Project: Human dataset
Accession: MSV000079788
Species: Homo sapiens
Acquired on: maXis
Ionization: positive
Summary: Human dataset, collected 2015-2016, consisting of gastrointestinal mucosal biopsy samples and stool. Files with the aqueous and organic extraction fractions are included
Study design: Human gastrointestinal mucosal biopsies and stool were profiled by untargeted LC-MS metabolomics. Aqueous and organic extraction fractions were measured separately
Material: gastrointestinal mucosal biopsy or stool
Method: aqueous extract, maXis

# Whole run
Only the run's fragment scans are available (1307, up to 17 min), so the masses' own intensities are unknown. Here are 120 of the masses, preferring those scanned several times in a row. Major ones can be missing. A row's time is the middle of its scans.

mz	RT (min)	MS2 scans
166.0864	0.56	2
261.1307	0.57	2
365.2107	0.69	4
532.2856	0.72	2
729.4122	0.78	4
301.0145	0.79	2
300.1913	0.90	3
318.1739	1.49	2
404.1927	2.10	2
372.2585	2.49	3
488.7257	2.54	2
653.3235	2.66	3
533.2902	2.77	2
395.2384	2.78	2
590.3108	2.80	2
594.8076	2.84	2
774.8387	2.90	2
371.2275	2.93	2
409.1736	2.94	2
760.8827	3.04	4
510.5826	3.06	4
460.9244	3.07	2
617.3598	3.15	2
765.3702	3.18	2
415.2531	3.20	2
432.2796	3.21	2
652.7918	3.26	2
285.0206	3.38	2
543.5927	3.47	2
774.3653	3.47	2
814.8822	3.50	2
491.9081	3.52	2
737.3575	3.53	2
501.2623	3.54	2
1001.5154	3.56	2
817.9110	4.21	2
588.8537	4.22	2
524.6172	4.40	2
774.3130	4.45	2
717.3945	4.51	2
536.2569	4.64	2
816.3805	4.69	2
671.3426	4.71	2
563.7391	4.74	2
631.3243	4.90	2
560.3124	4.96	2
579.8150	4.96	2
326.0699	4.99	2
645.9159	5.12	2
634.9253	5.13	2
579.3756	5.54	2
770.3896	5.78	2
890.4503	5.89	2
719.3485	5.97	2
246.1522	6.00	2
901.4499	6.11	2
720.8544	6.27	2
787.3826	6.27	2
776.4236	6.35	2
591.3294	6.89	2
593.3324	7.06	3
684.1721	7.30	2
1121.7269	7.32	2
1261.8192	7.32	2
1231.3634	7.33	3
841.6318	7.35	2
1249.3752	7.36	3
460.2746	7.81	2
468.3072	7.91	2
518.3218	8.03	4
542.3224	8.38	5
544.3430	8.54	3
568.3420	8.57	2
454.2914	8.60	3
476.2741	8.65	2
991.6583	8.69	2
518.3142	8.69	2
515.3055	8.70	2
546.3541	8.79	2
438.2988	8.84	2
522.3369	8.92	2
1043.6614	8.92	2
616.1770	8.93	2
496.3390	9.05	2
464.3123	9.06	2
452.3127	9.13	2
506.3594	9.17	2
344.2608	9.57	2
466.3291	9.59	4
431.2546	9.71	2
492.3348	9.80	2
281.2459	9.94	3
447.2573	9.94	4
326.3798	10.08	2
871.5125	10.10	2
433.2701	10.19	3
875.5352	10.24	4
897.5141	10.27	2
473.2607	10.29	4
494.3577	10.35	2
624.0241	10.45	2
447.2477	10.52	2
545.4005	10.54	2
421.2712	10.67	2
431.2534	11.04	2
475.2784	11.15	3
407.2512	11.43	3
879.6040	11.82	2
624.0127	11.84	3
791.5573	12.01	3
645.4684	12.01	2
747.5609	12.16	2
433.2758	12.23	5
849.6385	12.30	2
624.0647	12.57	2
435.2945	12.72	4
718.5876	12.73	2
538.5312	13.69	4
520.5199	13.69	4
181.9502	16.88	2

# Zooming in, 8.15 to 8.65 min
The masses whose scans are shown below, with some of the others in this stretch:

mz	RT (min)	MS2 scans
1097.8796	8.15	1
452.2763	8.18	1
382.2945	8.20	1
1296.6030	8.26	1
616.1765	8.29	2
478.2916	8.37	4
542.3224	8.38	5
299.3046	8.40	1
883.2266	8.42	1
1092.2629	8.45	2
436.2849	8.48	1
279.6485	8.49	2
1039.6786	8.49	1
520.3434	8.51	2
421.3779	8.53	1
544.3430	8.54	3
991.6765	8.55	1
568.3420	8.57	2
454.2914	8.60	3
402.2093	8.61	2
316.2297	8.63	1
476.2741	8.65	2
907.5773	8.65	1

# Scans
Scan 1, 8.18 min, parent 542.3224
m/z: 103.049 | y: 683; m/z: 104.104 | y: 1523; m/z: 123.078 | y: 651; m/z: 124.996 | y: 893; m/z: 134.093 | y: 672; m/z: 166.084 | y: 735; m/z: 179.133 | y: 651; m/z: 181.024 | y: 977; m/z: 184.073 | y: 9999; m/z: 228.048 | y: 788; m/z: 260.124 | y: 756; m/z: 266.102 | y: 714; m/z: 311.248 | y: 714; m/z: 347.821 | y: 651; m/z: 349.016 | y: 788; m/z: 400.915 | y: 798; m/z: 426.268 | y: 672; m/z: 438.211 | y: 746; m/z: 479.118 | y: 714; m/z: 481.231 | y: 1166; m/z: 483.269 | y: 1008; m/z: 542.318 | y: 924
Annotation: Likely the lipid LPC 20:5 (C28H48NO7P, [M+H]+). Confidence 0.76.
Peak formulas, by exact mass: 542.318 C28H49NO7P+ (precursor); 260.124 C8H23NO6P+; 184.073 C5H15NO4P+

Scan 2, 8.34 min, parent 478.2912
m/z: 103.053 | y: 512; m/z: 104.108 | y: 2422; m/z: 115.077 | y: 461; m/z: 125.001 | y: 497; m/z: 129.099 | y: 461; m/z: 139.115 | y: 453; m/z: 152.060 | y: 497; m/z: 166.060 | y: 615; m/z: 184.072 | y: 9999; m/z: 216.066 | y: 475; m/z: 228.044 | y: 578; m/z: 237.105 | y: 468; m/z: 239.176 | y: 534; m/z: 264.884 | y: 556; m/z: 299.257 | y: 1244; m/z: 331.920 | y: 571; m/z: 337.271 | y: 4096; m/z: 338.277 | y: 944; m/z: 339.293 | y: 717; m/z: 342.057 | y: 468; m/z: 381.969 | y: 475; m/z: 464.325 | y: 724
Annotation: Ion formula probably C23H45NO7P+. Confidence 0.82. Class: Glycerophospholipids.
Peak formulas, by exact mass: 337.271 C21H37O3+; 299.257 C18H35O3+; 239.176 C11H28O3P+; 216.066 C12H10NO3+; 184.072 C5H15NO4P+; 125.001 C2H6O4P+; 115.077 C6H11O2+; 104.108 C5H14NO+; 103.053 C8H7+

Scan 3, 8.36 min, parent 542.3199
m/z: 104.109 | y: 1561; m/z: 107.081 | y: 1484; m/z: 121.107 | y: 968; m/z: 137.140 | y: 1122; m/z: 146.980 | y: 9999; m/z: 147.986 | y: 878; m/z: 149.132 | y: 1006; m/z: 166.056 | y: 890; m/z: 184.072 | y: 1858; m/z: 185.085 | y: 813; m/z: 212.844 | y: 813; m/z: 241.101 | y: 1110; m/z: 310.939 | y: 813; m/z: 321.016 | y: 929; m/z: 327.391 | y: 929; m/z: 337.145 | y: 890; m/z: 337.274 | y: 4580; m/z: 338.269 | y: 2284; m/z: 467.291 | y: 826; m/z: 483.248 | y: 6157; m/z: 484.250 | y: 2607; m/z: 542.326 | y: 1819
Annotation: Ion formula probably C28H49NO7P+. Confidence 0.59. Class: Glycerophospholipids.
Peak formulas, by exact mass: 542.326 C28H49NO7P+ (precursor); 483.248 C25H40O7P+; 467.291 C26H44O5P+; 338.269 C20H36NO3+; 337.274 C21H37O3+; 241.101 C19H13+; 184.072 C5H15NO4P+; 149.132 C11H17+

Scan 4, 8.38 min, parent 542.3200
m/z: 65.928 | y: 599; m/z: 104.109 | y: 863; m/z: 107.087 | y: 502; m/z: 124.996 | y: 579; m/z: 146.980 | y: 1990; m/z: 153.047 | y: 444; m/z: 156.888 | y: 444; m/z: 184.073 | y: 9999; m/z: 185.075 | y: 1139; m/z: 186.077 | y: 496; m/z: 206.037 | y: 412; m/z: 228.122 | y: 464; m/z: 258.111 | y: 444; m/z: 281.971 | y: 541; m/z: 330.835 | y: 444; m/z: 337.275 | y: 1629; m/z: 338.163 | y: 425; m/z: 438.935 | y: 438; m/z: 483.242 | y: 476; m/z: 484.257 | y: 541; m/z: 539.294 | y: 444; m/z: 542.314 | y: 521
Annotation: Ion formula probably C26H50NNaO7P+. Confidence 0.87. Class: Glycerophospholipids.
Peak formulas, by exact mass: 337.275 C21H37O3+; 228.122 C11H18NO4+

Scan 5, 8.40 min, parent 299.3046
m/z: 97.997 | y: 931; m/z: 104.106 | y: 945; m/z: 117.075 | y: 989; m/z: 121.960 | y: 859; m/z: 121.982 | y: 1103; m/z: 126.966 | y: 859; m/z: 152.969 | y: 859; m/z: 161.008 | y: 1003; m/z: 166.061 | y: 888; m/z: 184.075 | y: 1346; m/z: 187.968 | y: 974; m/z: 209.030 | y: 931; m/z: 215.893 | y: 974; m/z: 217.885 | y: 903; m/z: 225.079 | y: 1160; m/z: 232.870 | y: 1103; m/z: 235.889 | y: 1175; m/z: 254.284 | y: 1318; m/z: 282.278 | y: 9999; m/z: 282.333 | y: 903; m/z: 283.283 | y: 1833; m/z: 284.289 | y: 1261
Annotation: Ion formula probably C18H39N2O+. Confidence 0.80.
Peak formulas, by exact mass: 282.278 C18H36NO+; 254.284 C17H36N+; 104.106 C5H14NO+

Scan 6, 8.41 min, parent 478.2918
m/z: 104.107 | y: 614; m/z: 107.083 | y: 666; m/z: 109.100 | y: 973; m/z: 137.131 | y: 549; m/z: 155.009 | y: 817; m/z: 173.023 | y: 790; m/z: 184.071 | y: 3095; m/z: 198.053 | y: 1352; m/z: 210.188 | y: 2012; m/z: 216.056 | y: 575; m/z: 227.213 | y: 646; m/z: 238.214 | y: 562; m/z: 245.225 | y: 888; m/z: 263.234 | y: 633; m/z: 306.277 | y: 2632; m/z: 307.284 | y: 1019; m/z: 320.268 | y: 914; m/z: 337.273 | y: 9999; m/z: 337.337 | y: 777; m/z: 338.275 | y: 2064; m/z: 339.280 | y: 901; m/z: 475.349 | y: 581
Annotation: Composition C23H45NO7P+; not identified further. Confidence 0.99. Class: Glycerophospholipids.
Peak formulas, by exact mass: 337.273 C21H37O3+; 306.277 C20H36NO+; 245.225 C18H29+; 198.053 C5H13NO5P+; 155.009 C3H8O5P+; 137.131 C10H17+; 109.100 C8H13+; 104.107 C5H14NO+

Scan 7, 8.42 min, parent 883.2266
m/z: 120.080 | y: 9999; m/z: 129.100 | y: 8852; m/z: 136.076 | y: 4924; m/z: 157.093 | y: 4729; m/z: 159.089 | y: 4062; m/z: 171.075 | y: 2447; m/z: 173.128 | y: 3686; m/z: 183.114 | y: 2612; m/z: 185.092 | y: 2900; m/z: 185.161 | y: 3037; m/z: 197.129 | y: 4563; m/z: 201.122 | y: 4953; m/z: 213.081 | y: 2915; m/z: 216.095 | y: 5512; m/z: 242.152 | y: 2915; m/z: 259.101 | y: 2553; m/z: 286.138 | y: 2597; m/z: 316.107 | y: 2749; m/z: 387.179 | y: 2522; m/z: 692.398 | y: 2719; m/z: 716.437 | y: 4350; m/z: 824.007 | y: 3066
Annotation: By mass alone: 136.076 C8H10NO+. Possible markers: 136.076 (tyrosine immonium).

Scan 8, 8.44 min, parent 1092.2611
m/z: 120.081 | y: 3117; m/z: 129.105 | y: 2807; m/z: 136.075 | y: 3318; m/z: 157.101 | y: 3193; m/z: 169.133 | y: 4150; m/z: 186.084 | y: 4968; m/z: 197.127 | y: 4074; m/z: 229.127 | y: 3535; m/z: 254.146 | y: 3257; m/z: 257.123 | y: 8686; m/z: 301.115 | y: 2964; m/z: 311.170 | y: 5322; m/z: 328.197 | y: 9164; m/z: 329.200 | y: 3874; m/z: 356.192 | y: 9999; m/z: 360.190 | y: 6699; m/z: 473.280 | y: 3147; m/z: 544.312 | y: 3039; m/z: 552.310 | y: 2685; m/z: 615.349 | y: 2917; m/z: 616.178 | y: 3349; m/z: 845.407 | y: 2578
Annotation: By mass alone: 157.101 C12H13+.

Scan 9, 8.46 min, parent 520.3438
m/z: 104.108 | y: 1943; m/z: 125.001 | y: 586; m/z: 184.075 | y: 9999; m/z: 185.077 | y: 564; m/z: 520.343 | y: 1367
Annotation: Likely formula C26H50NO7P ([M+H]+, ion C26H51NO7P+). Confidence 0.98. Class: Glycerophospholipids.
Peak formulas, by exact mass: 520.343 C26H51NO7P+ (precursor); 184.075 C12H10NO+; 125.001 C2H6O4P+; 104.108 C5H14NO+

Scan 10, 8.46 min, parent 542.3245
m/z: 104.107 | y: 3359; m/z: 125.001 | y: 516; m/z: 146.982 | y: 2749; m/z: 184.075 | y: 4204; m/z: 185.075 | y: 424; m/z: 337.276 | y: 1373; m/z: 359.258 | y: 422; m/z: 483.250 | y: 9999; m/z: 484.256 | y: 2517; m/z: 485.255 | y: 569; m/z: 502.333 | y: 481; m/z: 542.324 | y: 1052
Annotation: Likely formula C26H50NO7P ([M+Na]+, ion C26H50NNaO7P+). Confidence 0.96. Class: Glycerophospholipids.
Peak formulas, by exact mass: 542.324 C26H50NNaO7P+ (precursor); 502.333 C26H49NO6P+; 483.250 C23H41NaO7P+; 146.982 C2H5NaO4P+; 104.107 C5H14NO+

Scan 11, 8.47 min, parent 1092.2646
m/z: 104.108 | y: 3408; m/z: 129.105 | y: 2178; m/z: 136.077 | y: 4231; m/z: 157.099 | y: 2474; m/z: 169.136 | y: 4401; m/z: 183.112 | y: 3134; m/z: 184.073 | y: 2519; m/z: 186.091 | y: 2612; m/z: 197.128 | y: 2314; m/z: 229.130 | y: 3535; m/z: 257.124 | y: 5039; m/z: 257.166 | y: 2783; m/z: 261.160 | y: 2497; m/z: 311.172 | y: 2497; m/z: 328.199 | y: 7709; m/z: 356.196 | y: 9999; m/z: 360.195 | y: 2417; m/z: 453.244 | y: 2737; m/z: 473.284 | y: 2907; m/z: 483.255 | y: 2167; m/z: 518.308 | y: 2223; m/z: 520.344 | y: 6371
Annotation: By mass alone: 136.077 C8H10NO+. Possible markers: 136.077 (tyrosine immonium).

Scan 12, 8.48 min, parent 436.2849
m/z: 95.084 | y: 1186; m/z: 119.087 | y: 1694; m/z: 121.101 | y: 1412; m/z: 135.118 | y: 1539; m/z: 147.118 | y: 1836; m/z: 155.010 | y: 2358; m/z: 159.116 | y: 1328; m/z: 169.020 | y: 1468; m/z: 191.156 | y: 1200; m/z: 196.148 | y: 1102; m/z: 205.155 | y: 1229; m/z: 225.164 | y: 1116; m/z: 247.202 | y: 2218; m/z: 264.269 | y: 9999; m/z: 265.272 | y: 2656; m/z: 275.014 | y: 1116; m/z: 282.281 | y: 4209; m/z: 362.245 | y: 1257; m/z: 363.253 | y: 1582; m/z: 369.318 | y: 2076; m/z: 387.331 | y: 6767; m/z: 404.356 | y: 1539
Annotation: Ion formula probably C21H43NO6P+. This scan alone may not settle the call. Confidence 0.86.
Peak formulas, by exact mass: 362.245 C18H37NO4P+; 282.281 C18H36NO+; 264.269 C18H34N+; 225.164 C17H21+; 159.116 C12H15+; 155.010 C3H8O5P+; 121.101 C9H13+; 119.087 C9H11+; 95.084 C7H11+

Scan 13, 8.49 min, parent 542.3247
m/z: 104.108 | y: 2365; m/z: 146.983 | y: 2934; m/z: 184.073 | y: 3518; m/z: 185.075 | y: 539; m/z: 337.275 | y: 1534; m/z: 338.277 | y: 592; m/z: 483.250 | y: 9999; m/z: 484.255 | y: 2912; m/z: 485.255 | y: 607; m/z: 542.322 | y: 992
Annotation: Likely formula C26H50NO7P ([M+Na]+, ion C26H50NNaO7P+). Confidence 0.97. Class: Glycerophospholipids.
Peak formulas, by exact mass: 542.322 C26H50NNaO7P+ (precursor); 483.250 C23H41NaO7P+; 146.983 C4H4O4P+

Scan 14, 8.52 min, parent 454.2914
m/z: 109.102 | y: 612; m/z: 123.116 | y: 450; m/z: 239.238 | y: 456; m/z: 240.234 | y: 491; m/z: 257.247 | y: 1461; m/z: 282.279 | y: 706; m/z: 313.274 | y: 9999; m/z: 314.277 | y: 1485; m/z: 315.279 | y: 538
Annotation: Lipid: LPE 16:0 (C21H44NO7P, [M+H]+). Branching and the place of the chain on the backbone are not determined.
Peak formulas, by exact mass: 313.274 C19H37O3+; 282.279 C18H36NO+; 257.247 C16H33O2+; 240.234 C15H30NO+; 239.238 C16H31O+; 123.116 C9H15+; 109.102 C8H13+

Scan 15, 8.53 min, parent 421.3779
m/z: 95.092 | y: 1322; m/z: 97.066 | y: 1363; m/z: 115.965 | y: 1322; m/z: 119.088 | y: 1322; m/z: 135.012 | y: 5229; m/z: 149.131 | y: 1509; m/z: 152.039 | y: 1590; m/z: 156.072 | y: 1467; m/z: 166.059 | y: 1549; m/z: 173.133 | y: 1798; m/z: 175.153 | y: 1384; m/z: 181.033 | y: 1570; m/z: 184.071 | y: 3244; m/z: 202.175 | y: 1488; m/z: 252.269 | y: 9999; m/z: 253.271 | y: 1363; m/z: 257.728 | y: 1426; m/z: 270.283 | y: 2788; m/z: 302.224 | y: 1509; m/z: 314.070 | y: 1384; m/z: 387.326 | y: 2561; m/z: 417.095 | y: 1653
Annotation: By mass alone: 173.133 C13H17+.

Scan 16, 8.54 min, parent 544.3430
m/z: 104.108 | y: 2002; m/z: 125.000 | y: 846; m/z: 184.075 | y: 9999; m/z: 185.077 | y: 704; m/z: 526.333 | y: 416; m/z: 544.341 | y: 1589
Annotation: Likely the lipid LPC 20:4 (C28H50NO7P, [M+H]+). Confidence 0.90.
Peak formulas, by exact mass: 544.341 C28H51NO7P+ (precursor); 526.333 C28H49NO6P+; 125.000 C2H6O4P+; 104.108 C5H14NO+

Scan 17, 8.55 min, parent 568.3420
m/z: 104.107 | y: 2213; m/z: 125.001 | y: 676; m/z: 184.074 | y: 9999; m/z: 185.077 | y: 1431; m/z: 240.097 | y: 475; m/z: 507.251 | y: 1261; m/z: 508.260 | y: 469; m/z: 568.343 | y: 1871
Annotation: Likely the lipid LPC 22:6 (C30H50NO7P, [M+H]+). Confidence 0.82.
Peak formulas, by exact mass: 568.343 C30H51NO7P+ (precursor); 184.074 C5H15NO4P+; 125.001 C2H6O4P+; 104.107 C5H14NO+

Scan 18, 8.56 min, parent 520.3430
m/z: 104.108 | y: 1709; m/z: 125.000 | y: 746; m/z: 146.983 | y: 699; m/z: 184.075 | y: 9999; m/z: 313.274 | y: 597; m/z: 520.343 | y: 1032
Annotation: Likely formula C26H50NO7P ([M+H]+, ion C26H51NO7P+). Confidence 0.97. Class: Glycerophospholipids.
Peak formulas, by exact mass: 520.343 C26H51NO7P+ (precursor); 313.274 C19H37O3+; 125.000 C2H6O4P+; 104.108 C5H14NO+

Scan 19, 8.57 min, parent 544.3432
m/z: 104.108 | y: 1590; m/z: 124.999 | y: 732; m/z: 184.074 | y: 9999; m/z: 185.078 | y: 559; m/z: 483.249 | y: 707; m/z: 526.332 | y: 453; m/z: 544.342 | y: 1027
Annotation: Likely the lipid LPC 20:4 (C28H50NO7P, [M+H]+). Confidence 0.88.
Peak formulas, by exact mass: 544.342 C28H51NO7P+ (precursor); 526.332 C28H49NO6P+; 124.999 C2H6O4P+; 104.108 C5H14NO+

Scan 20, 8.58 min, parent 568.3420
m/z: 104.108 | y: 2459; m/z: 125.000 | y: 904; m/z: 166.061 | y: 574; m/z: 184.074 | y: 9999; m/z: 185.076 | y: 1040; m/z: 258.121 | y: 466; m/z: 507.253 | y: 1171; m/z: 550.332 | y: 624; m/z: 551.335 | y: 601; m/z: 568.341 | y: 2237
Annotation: Level 3: C30H50NO7P | [M+H]+ | LPC 22:6 or isomer. Compound class: lysophosphatidylcholine.
Peak formulas, by exact mass: 568.341 C30H51NO7P+ (precursor); 550.332 C30H49NO6P+; 166.061 C5H13NO3P+; 125.000 C2H6O4P+; 104.108 C5H14NO+

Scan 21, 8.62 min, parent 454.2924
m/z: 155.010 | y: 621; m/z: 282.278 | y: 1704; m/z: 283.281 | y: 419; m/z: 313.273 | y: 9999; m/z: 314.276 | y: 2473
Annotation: lysophosphatidylethanolamine; LPE 16:0; C21H44NO7P; [M+H]+.
Peak formulas, by exact mass: 313.273 C19H37O3+; 282.278 C18H36NO+; 155.010 C3H8O5P+

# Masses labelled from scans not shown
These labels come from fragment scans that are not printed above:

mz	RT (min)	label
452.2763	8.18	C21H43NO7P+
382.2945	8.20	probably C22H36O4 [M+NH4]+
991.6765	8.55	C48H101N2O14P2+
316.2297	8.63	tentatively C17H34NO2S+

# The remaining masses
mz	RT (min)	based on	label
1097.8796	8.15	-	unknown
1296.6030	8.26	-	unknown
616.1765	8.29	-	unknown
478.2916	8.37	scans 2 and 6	tentatively C23H45NO7P+
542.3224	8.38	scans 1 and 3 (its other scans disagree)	likely LPC 20:5, C28H48NO7P [M+H]+
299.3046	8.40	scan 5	tentatively C18H39N2O+
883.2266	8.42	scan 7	unknown
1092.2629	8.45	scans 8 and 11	unknown
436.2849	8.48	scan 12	tentatively C21H43NO6P+
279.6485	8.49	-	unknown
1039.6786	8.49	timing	probably [2M+H]+ of the molecule that gives 520.3434 (C26H50NO7P)
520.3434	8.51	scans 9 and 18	probably C26H50NO7P [M+H]+
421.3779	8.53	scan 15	unknown
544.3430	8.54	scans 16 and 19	likely LPC 20:4, C28H50NO7P [M+H]+
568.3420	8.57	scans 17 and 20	likely LPC 22:6, C30H50NO7P [M+H]+
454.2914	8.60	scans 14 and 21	LPE 16:0, C21H44NO7P [M+H]+
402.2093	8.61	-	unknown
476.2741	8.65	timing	probably [M+Na]+ of the molecule that gives 454.2914 (LPE 16:0)
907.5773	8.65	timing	probably [2M+H]+ of the molecule that gives 454.2914 (LPE 16:0)

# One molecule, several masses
- At 8.51 min, 2 masses probably come from one molecule, C26H50NO7P: 520.3434 [M+H]+ and 1039.6786 [2M+H]+.
- At 8.60 min, 3 masses probably come from one molecule, LPE 16:0 (C21H44NO7P): 454.2914 [M+H]+, 476.2741 [M+Na]+ and 907.5773 [2M+H]+.